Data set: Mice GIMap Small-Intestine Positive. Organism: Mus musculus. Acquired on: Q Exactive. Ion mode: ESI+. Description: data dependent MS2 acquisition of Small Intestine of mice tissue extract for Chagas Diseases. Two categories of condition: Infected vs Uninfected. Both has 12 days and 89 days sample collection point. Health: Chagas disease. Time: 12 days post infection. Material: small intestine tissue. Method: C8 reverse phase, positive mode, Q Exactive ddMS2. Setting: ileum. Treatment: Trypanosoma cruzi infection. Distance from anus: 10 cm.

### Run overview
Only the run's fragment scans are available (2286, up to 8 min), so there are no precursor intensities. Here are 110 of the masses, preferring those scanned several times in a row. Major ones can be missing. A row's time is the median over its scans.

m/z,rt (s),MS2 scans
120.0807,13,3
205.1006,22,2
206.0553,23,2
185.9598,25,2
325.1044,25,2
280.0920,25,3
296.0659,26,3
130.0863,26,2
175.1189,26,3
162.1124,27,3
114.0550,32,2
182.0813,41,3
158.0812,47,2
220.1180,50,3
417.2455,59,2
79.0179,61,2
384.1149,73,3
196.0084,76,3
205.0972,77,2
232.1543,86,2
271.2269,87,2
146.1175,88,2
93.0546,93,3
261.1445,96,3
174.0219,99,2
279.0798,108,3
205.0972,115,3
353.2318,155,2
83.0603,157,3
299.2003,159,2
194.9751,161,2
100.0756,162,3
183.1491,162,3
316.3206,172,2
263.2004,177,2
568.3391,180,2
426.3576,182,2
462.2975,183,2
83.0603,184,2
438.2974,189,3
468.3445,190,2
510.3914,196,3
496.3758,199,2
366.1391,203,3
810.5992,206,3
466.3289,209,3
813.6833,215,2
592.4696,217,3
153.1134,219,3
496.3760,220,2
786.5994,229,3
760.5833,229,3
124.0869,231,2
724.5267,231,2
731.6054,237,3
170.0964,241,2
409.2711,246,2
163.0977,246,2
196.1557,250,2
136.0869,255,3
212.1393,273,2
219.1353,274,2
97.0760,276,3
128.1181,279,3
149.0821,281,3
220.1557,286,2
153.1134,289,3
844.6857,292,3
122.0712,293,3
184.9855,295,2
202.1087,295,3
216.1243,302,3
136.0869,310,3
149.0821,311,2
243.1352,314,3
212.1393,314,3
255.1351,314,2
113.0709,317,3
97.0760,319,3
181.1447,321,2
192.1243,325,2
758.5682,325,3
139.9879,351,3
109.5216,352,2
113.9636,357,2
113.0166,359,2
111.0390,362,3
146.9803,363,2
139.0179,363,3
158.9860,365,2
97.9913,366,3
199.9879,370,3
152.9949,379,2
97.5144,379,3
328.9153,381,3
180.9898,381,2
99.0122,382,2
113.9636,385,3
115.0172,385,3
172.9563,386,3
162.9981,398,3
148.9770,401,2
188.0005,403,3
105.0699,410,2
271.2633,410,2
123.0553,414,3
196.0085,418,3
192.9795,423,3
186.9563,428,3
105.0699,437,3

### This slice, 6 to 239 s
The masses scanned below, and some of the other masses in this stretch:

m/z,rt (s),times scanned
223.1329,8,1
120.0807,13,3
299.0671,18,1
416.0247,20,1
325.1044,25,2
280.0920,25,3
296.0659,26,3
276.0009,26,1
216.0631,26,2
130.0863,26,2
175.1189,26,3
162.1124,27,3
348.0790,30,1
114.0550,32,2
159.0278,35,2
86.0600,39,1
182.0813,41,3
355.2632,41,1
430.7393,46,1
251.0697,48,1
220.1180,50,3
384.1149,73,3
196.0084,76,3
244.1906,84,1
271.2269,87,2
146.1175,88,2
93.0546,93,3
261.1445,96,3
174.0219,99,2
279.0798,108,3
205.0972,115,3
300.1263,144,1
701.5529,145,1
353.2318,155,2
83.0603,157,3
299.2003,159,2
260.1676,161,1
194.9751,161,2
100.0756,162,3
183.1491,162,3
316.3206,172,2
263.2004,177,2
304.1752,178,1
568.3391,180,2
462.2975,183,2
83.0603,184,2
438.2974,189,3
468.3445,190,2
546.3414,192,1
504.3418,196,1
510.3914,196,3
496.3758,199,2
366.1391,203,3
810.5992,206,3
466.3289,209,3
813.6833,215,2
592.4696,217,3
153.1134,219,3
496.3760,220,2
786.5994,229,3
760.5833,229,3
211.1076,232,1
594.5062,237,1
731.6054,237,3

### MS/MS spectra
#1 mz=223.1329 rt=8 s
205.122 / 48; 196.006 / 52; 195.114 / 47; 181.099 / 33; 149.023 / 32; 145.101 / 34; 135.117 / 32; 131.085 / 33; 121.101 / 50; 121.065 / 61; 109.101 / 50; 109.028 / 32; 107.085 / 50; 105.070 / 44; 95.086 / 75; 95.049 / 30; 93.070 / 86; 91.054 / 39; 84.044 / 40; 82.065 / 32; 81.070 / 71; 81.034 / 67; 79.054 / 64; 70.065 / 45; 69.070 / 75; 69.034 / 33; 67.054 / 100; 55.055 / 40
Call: Mass differences fit H2O to 205.122. By mass alone: 145.101 C11H13+, 135.117 C10H15+, 131.085 C10H11+, 121.101 C9H13+, 121.065 C8H9O+, 109.101 C8H13+, 109.028 C6H5O2+, 107.085 C8H11+, 105.070 C8H9+, 95.086 C7H11+, 95.049 C6H7O+, 93.070 C7H9+, 91.054 C7H7+, 81.070 C6H9+, 81.034 C5H5O+, 79.054 C6H7+, 70.065 C4H8N+, 69.070 C5H9+, 69.034 C4H5O+, 67.054 C5H7+, 55.055 C4H7+. Often a marker: 91.054 (benzyl or tropylium), 70.065 (proline immonium); isomers are possible.

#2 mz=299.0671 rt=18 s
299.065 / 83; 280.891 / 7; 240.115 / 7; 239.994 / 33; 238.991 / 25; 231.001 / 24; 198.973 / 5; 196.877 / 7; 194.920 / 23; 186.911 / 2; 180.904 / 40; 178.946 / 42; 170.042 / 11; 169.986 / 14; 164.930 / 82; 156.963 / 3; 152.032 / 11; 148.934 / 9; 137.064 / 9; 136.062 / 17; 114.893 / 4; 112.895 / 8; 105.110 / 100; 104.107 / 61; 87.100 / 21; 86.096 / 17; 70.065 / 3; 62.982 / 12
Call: Mass differences fit C3H9N to 239.994. By mass alone: 136.062 C5H6N5+, 86.096 C5H12N+. Often a marker: 136.062 (protonated adenine), 86.096 (leucine or isoleucine immonium); isomers are possible.

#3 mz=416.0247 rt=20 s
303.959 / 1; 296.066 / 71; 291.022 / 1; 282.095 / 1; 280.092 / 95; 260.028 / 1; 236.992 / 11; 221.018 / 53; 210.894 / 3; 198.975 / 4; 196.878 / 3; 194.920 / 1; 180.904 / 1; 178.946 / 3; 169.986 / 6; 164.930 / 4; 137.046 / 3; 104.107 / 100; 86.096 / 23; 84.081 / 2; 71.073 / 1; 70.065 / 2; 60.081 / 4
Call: By mass alone: 104.107 C5H14NO+, 86.096 C5H12N+. Often a marker: 104.107 (choline), 86.096 (leucine or isoleucine immonium); isomers are possible.

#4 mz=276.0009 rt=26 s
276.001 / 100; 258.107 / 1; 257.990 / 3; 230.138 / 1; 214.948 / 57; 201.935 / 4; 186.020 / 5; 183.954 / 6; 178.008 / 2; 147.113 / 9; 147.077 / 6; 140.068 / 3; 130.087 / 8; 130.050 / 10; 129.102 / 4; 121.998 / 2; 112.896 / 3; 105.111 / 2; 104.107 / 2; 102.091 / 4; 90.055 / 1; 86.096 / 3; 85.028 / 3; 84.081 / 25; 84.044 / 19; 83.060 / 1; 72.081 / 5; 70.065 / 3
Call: Ion formula probably C5H13KNNaO6P+. This ion alone may not settle the call. (p = 0.65).
Peak formulas, by exact mass:
276.001: C5H13KNNaO6P+ (precursor)
257.990: C5H11KNNaO5P+ (loss of H2O)
214.948: C3H6KNaO5P+ (loss of C2H7NO)
183.954: C2H5KNNaO3P+ (loss of C3H8O3)
140.068: C5H11NNaO2+
130.050: C5H8NO3+
102.091: C5H12NO+
85.028: C4H5O2+
84.081: C5H10N+
84.044: C4H6NO+
72.081: C4H10N+
70.065: C4H8N+

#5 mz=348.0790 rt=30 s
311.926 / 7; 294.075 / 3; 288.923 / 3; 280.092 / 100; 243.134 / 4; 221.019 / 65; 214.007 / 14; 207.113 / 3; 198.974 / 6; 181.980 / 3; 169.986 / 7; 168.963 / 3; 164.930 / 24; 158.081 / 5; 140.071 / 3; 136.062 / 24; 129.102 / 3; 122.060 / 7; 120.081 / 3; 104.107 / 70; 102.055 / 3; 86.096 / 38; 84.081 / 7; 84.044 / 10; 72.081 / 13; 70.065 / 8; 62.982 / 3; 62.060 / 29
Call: By mass alone: 158.081 C7H12NO3+, 136.062 C5H6N5+, 122.060 C7H8NO+, 104.107 C5H14NO+, 86.096 C5H12N+, 84.081 C5H10N+, 84.044 C4H6NO+, 72.081 C4H10N+, 70.065 C4H8N+, 62.060 C2H8NO+. Often a marker: 136.062 (protonated adenine), 104.107 (choline), 86.096 (leucine or isoleucine immonium); isomers are possible.

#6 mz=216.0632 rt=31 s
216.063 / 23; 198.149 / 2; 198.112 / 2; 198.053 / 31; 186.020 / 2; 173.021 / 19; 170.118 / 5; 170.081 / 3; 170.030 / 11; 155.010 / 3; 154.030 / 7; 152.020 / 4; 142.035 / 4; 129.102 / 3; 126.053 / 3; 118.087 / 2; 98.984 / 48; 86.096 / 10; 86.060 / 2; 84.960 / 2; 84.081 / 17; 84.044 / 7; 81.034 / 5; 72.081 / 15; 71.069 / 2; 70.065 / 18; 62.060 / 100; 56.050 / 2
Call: C5H14NO6P, seen as [M+H]+; assigned to glycerol-3-phosphoethanolamine, NCCOP(=O)(O)OCC(O)CO. (p = 0.91).
Candidates for C5H14NO6P [M+H]+, with the chance of each:
glycerol-3-phosphoethanolamine, NCCOP(=O)(O)OCC(O)CO 0.91
other 0.09
Peak formulas, by exact mass:
216.063: C5H15NO6P+ (precursor)
198.053: C5H13NO5P+ (loss of H2O)
173.021: C3H10O6P+ (loss of C2H5N)
98.984: H4O4P+
86.096: C5H12N+
84.081: C5H10N+
84.044: C4H6NO+
81.034: C5H5O+
72.081: C4H10N+
70.065: C4H8N+
62.060: C2H8NO+

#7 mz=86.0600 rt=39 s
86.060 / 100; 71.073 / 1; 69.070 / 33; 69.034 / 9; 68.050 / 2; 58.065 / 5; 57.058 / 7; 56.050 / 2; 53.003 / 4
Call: C4H8NO+; most likely C4H7NO as [M+H]+. No structure assigned.

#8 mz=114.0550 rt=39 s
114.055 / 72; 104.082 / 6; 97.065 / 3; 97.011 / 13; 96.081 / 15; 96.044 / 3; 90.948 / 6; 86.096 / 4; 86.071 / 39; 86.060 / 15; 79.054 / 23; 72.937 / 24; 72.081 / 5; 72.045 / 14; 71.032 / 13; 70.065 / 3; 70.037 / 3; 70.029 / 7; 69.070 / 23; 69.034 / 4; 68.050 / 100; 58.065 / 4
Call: C5H8NO2+; most likely C5H7NO2 as [M+H]+. No structure assigned.

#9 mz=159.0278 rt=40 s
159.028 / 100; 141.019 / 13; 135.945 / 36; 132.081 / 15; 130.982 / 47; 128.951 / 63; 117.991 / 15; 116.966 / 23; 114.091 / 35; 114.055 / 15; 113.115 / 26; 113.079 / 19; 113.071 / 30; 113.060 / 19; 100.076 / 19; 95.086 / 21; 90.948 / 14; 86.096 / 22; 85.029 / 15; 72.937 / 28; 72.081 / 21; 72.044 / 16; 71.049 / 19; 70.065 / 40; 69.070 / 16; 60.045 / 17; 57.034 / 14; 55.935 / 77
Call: Mass differences fit C2H2O3 to 85.029. By mass alone: 85.029 C4H5O2+, 71.049 C4H7O+, 57.034 C3H5O+.

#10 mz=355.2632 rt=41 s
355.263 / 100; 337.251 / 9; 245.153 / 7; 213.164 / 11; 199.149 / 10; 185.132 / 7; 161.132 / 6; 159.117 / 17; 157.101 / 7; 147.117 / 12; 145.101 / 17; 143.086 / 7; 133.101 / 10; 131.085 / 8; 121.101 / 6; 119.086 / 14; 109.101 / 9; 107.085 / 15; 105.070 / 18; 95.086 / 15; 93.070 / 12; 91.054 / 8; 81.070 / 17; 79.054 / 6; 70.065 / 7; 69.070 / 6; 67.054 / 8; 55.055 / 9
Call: By mass alone: 161.132 C12H17+, 159.117 C12H15+, 157.101 C12H13+, 147.117 C11H15+, 145.101 C11H13+, 143.086 C11H11+, 133.101 C10H13+, 131.085 C10H11+, 121.101 C9H13+, 119.086 C9H11+, 109.101 C8H13+, 107.085 C8H11+, 105.070 C8H9+, 95.086 C7H11+, 93.070 C7H9+, 91.054 C7H7+, 81.070 C6H9+, 79.054 C6H7+, 70.065 C4H8N+, 69.070 C5H9+, 67.054 C5H7+, 55.055 C4H7+. Often a marker: 91.054 (benzyl or tropylium), 70.065 (proline immonium); isomers are possible.

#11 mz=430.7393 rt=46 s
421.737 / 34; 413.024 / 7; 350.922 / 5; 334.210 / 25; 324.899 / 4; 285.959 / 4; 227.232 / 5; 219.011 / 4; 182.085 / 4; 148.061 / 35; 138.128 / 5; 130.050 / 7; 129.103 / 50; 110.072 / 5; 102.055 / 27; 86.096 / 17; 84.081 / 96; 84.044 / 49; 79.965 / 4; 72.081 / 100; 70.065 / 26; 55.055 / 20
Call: By mass alone: 148.061 C5H10NO4+, 130.050 C5H8NO3+, 129.103 C6H13N2O+, 110.072 C5H8N3+, 102.055 C4H8NO2+, 86.096 C5H12N+, 84.081 C5H10N+, 84.044 C4H6NO+, 72.081 C4H10N+, 70.065 C4H8N+, 55.055 C4H7+. Often a marker: 86.096 (leucine or isoleucine immonium), 84.081 (lysine or pipecolate immonium), 84.044 (glutamate or glutamine fragment); isomers are possible.

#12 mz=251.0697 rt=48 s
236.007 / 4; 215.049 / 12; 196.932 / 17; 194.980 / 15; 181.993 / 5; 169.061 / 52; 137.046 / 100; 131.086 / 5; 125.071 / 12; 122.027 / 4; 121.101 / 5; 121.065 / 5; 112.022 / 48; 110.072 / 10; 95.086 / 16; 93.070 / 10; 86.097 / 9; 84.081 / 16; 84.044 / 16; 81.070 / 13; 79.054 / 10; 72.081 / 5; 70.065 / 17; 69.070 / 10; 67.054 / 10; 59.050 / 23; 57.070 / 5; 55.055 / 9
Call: Mass differences fit 2 H2O to 215.049. By mass alone: 137.046 C5H5N4O+, 125.071 C6H9N2O+, 110.072 C5H8N3+, 95.086 C7H11+, 93.070 C7H9+, 86.097 C5H12N+, 84.081 C5H10N+, 84.044 C4H6NO+, 81.070 C6H9+, 79.054 C6H7+, 72.081 C4H10N+, 70.065 C4H8N+, 69.070 C5H9+, 67.054 C5H7+, 59.050 C3H7O+, 57.070 C4H9+, 55.055 C4H7+. Often a marker: 84.081 (lysine or pipecolate immonium), 84.044 (glutamate or glutamine fragment), 70.065 (proline immonium); isomers are possible.

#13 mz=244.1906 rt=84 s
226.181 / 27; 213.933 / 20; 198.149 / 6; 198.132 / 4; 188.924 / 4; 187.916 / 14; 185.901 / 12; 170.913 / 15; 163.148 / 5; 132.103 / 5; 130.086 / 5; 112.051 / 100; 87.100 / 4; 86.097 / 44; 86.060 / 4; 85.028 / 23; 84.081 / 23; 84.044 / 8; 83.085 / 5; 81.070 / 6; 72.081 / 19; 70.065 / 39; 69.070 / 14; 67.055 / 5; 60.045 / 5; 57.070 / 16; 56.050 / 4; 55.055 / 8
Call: The ion is C13H26NO3+. (p = 0.98).
Peak formulas, by exact mass:
226.181: C13H24NO2+ (loss of H2O)
198.149: C11H20NO2+ (loss of C2H6O)
163.148: C12H19+
132.103: C6H14NO2+
130.086: C6H12NO2+
86.097: C5H12N+
86.060: C4H8NO+
85.028: C4H5O2+
84.081: C5H10N+
84.044: C4H6NO+
83.085: C6H11+
81.070: C6H9+
72.081: C4H10N+
70.065: C4H8N+
69.070: C5H9+
67.055: C5H7+
60.045: C2H6NO+
57.070: C4H9+
56.050: C3H6N+
55.055: C4H7+

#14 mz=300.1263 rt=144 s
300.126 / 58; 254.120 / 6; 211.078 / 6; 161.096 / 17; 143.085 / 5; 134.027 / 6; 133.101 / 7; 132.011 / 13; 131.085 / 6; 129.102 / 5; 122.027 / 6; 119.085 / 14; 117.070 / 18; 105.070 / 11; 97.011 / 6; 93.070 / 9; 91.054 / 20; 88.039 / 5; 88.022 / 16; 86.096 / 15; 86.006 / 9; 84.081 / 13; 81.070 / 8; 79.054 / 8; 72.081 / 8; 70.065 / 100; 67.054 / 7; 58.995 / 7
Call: Ion formula probably C14H22NO4S+. This ion alone may not settle the call. (p = 0.54).
Peak formulas, by exact mass:
300.126: C14H22NO4S+ (precursor)
254.120: C13H20NO2S+ (loss of CH2O2)
211.078: C11H15O2S+ (loss of C3H7NO2)
161.096: C11H13O+
143.085: C11H11+
134.027: C4H8NO2S+
133.101: C10H13+
132.011: C4H6NO2S+
131.085: C10H11+
122.027: C3H8NO2S+
119.085: C9H11+
117.070: C9H9+
105.070: C8H9+
97.011: C5H5S+
93.070: C7H9+
91.054: C7H7+
88.039: C3H6NO2+
88.022: C3H6NS+
86.096: C5H12N+
86.006: C3H4NS+
84.081: C5H10N+
81.070: C6H9+
79.054: C6H7+
72.081: C4H10N+
70.065: C4H8N+
67.054: C5H7+
58.995: C2H3S+

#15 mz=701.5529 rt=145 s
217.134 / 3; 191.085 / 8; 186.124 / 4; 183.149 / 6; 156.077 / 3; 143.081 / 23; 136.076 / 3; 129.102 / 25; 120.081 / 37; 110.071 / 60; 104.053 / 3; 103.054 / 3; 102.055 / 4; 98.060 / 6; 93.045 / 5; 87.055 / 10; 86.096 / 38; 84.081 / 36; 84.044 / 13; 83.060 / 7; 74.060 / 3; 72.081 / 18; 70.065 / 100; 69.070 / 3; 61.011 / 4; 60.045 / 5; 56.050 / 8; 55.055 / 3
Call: By mass alone: 143.081 C6H11N2O2+, 129.102 C6H13N2O+, 120.081 C8H10N+, 110.071 C5H8N3+, 98.060 C5H8NO+, 87.055 C3H7N2O+, 86.096 C5H12N+, 84.081 C5H10N+, 84.044 C4H6NO+, 83.060 C4H7N2+, 72.081 C4H10N+, 70.065 C4H8N+, 60.045 C2H6NO+, 56.050 C3H6N+. Often a marker: 120.081 (phenylalanine immonium), 110.071 (histidine immonium), 86.096 (leucine or isoleucine immonium); isomers are possible. Ranked ion formulas (unconfirmed): C36H73N6O7+, score 0.13.

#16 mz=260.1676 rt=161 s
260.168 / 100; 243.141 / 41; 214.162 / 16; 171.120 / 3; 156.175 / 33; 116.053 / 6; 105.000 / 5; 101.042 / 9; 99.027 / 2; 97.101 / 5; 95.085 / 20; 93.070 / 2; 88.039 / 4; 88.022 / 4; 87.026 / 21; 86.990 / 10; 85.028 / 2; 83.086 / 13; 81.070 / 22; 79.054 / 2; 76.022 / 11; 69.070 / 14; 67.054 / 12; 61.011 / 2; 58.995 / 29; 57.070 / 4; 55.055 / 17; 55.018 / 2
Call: [M+H]+ of C13H25NO2S; best candidate, uncertain: 2-nonyl-1,3-thiazolidine-4-carboxylic acid, CCCCCCCCCC1NC(C(=O)O)CS1. (p = 0.58).
Candidates for C13H25NO2S [M+H]+, with the chance of each:
2-nonyl-1,3-thiazolidine-4-carboxylic acid, CCCCCCCCCC1NC(C(=O)O)CS1 0.58
other 0.42
Peak formulas, by exact mass:
260.168: C13H26NO2S+ (precursor)
243.141: C13H23O2S+ (loss of NH3)
214.162: C12H24NS+ (loss of CH2O2)
171.120: C10H19S+ (loss of C3H7NO2)
156.175: C10H22N+
116.053: C5H10NS+
105.000: C3H5O2S+
101.042: C5H9S+
99.027: C5H7S+
97.101: C7H13+
95.085: C7H11+
93.070: C7H9+
88.039: C3H6NO2+
88.022: C3H6NS+
87.026: C4H7S+
86.990: C3H3OS+
85.028: C4H5O2+
83.086: C6H11+
81.070: C6H9+
79.054: C6H7+
76.022: C2H6NS+
69.070: C5H9+
67.054: C5H7+
61.011: C2H5S+
58.995: C2H3S+
57.070: C4H9+
55.055: C4H7+
55.018: C3H3O+

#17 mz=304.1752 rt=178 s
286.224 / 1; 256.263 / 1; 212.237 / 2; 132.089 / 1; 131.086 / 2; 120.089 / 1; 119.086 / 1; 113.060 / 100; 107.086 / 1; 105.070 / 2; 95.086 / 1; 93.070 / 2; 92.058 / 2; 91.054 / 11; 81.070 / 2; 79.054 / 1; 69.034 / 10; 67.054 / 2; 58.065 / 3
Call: [M+NH4]+ of C14H22O6, probably C=C(C)C(=O)OCCOCCOCCOC(=O)C(=C)C. (p = 0.75).
Candidates for C14H22O6 [M+NH4]+, with the chance of each:
C=C(C)C(=O)OCCOCCOCCOC(=O)C(=C)C 0.75
other 0.25
Peak formulas, by exact mass:
113.060: C6H9O2+ (piece *CCOC(=O)C(=C)C)
91.054: C7H7+
69.034: C4H5O+ (piece *C(=O)C(=C)C)

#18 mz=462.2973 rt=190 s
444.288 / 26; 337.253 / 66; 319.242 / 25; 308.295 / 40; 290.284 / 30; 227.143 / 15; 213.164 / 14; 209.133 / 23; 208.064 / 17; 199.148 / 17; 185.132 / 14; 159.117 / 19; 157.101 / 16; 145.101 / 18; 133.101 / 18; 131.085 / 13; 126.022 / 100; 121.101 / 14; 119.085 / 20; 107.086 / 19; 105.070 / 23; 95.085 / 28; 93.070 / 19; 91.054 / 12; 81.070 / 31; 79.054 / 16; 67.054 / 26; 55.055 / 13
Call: Tentatively the lipid LPE 18:1 (C23H46NO7P, [M+H-H2O]+). This ion alone may not settle the call. (p = 0.53).
Peak formulas, by exact mass:
444.288: C23H43NO5P+ (loss of H2O)
308.295: C20H38NO+
290.284: C20H36N+
227.143: C16H19O+
213.164: C16H21+
209.133: C16H17+
199.148: C15H19+
185.132: C14H17+
159.117: C12H15+
157.101: C12H13+
145.101: C11H13+
133.101: C10H13+
131.085: C10H11+
121.101: C9H13+
119.085: C9H11+
107.086: C8H11+
105.070: C8H9+
95.085: C7H11+
93.070: C7H9+
91.054: C7H7+
81.070: C6H9+
79.054: C6H7+
67.054: C5H7+
55.055: C4H7+

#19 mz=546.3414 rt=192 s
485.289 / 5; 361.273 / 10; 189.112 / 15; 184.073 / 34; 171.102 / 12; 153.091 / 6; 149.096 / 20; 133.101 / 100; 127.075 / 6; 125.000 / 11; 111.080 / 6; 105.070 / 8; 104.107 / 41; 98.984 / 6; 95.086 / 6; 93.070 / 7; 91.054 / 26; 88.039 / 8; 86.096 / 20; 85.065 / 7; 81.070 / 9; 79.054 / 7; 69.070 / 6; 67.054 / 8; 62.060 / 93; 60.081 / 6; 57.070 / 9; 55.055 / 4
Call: Ranked ion formulas (unconfirmed): C31H48NO7+, score 0.50. Assuming C31H48NO7+: fragments: 485.289 C29H41O6+, 361.273 C23H37O3+, 189.112 C9H17O4+, 171.102 C9H15O3+, 153.091 C9H13O2+, 149.096 C10H13O+, 133.101 C10H13+, 127.075 C7H11O2+, 111.080 C7H11O+, 105.070 C8H9+, 104.107 C5H14NO+, 95.086 C7H11+, 93.070 C7H9+, 91.054 C7H7+, 88.039 C3H6NO2+, 86.096 C5H12N+, 85.065 C5H9O+, 81.070 C6H9+, 79.054 C6H7+, 69.070 C5H9+, 67.054 C5H7+, 62.060 C2H8NO+, 60.081 C3H10N+, 57.070 C4H9+, 55.055 C4H7+.

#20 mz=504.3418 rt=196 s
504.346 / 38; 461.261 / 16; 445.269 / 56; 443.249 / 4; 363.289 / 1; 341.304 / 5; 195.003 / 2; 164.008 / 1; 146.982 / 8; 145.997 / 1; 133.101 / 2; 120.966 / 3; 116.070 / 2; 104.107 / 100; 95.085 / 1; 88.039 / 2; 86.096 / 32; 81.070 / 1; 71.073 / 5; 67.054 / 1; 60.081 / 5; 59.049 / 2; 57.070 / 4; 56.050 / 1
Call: Tentatively the lipid LPC O-16:0 (C24H52NO6P, [M+Na]+). (p = 0.62).
Peak formulas, by exact mass:
504.346: C24H52NNaO6P+ (precursor)
445.269: C21H43NaO6P+ (loss of C3H9N)
341.304: C21H41O3+
146.982: C2H5NaO4P+
104.107: C5H14NO+
86.096: C5H12N+
60.081: C3H10N+
57.070: C4H9+

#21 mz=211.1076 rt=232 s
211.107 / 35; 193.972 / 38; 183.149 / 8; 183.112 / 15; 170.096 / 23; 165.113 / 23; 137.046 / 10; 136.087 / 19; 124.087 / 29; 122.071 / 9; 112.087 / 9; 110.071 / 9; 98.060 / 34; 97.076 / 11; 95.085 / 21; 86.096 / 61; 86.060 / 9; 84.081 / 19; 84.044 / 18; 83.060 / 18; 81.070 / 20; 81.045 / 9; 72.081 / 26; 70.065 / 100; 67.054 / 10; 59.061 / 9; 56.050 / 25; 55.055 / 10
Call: The ion is C10H15N2O3+. A better scan would help confirm this. (p = 0.96).
Candidates for C10H14N2O3 [M+H]+, with the chance of each:
Cyclic-Pro-hyp, O=C1C2CC(O)CN2C(=O)C2CCCN12 0.14
Pelopurin A, O=C1C2CCCN2C(=O)C2(O)CCCN12 0.05
other 0.81
Peak formulas, by exact mass:
211.107: C10H15N2O3+ (precursor)
183.112: C9H15N2O2+ (loss of CO)
98.060: C5H8NO+
97.076: C5H9N2+
95.085: C7H11+
86.096: C5H12N+
86.060: C4H8NO+
84.081: C5H10N+
84.044: C4H6NO+
83.060: C4H7N2+
81.070: C6H9+
81.045: C4H5N2+
72.081: C4H10N+
70.065: C4H8N+
67.054: C5H7+
59.061: C2H7N2+
56.050: C3H6N+
55.055: C4H7+

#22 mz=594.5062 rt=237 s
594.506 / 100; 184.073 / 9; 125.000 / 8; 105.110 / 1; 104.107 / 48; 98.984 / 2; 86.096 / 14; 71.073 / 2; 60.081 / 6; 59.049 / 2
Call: Probably Cer 34:0;O4, C34H69NO5, as [M+Na]+. This ion alone may not settle the call. (p = 0.89).
Peak formulas, by exact mass:
594.506: C34H69NNaO5+ (precursor)
104.107: C5H14NO+
86.096: C5H12N+
60.081: C3H10N+
59.049: C3H7O+

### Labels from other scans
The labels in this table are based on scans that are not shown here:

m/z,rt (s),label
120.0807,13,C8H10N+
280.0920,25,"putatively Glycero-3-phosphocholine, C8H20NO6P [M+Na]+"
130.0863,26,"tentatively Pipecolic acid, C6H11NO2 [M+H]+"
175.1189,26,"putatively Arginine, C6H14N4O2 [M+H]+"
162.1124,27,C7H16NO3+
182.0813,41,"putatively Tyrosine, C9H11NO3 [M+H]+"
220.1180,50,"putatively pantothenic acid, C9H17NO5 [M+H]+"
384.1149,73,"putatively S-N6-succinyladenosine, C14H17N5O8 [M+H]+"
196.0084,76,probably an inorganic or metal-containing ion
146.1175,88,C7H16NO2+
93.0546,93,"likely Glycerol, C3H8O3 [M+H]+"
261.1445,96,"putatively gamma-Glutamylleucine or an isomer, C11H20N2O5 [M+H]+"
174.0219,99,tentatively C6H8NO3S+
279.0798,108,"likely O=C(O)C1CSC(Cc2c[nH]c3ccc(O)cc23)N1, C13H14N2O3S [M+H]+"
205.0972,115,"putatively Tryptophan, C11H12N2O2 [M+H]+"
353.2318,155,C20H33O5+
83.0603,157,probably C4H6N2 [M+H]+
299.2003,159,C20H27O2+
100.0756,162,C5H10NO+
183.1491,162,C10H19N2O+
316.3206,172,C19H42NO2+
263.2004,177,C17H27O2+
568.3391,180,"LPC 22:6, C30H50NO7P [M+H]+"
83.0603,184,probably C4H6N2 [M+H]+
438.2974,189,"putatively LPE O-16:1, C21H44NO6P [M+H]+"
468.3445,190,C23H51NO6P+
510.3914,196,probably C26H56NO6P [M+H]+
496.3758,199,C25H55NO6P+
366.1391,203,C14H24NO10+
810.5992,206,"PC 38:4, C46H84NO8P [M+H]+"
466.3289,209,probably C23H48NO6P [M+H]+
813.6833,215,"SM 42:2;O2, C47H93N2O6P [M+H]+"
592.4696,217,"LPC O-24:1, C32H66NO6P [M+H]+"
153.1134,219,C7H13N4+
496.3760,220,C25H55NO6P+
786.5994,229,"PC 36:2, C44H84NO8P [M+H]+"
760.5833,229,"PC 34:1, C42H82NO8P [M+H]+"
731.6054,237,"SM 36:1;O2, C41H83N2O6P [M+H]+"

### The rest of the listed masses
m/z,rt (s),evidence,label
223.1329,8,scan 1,unassigned
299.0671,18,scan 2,unassigned
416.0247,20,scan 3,unassigned
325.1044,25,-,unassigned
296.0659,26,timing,probably [M+K]+ of the molecule that gives 280.0920 (putatively Glycero-3-phosphocholine)
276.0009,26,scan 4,tentatively C5H13KNNaO6P+
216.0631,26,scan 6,"glycerol-3-phosphoethanolamine, C5H14NO6P [M+H]+"
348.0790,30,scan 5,unassigned
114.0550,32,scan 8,probably C5H7NO2 [M+H]+
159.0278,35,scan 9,unassigned
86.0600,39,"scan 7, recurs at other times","probably C4H7NO [M+H]+ (perhaps background, or a peak's tail)"
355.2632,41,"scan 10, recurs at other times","unassigned (perhaps background, or a peak's tail)"
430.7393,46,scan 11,unassigned
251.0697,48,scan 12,unassigned
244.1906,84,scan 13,C13H26NO3+
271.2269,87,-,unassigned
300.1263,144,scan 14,tentatively C14H22NO4S+
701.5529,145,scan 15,unassigned
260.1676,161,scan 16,"tentatively 2-nonyl-1,3-thiazolidine-4-carboxylic acid, C13H25NO2S [M+H]+"
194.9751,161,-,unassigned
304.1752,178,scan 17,"likely C=C(C)C(=O)OCCOCCOCCOC(=O)C(=C)C, C14H22O6 [M+NH4]+, usually a lab contaminant"
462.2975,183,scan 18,"tentatively LPE 18:1, C23H46NO7P [M+H-H2O]+"
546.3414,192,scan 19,unassigned
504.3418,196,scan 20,"tentatively LPC O-16:0, C24H52NO6P [M+Na]+"
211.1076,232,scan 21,probably C10H15N2O3+
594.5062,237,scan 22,"likely Cer 34:0;O4, C34H69NO5 [M+Na]+"

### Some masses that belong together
- At 25 s, 2 masses probably come from one molecule, putatively Glycero-3-phosphocholine (C8H20NO6P): 280.0920 [M+Na]+ and 296.0659 [M+K]+.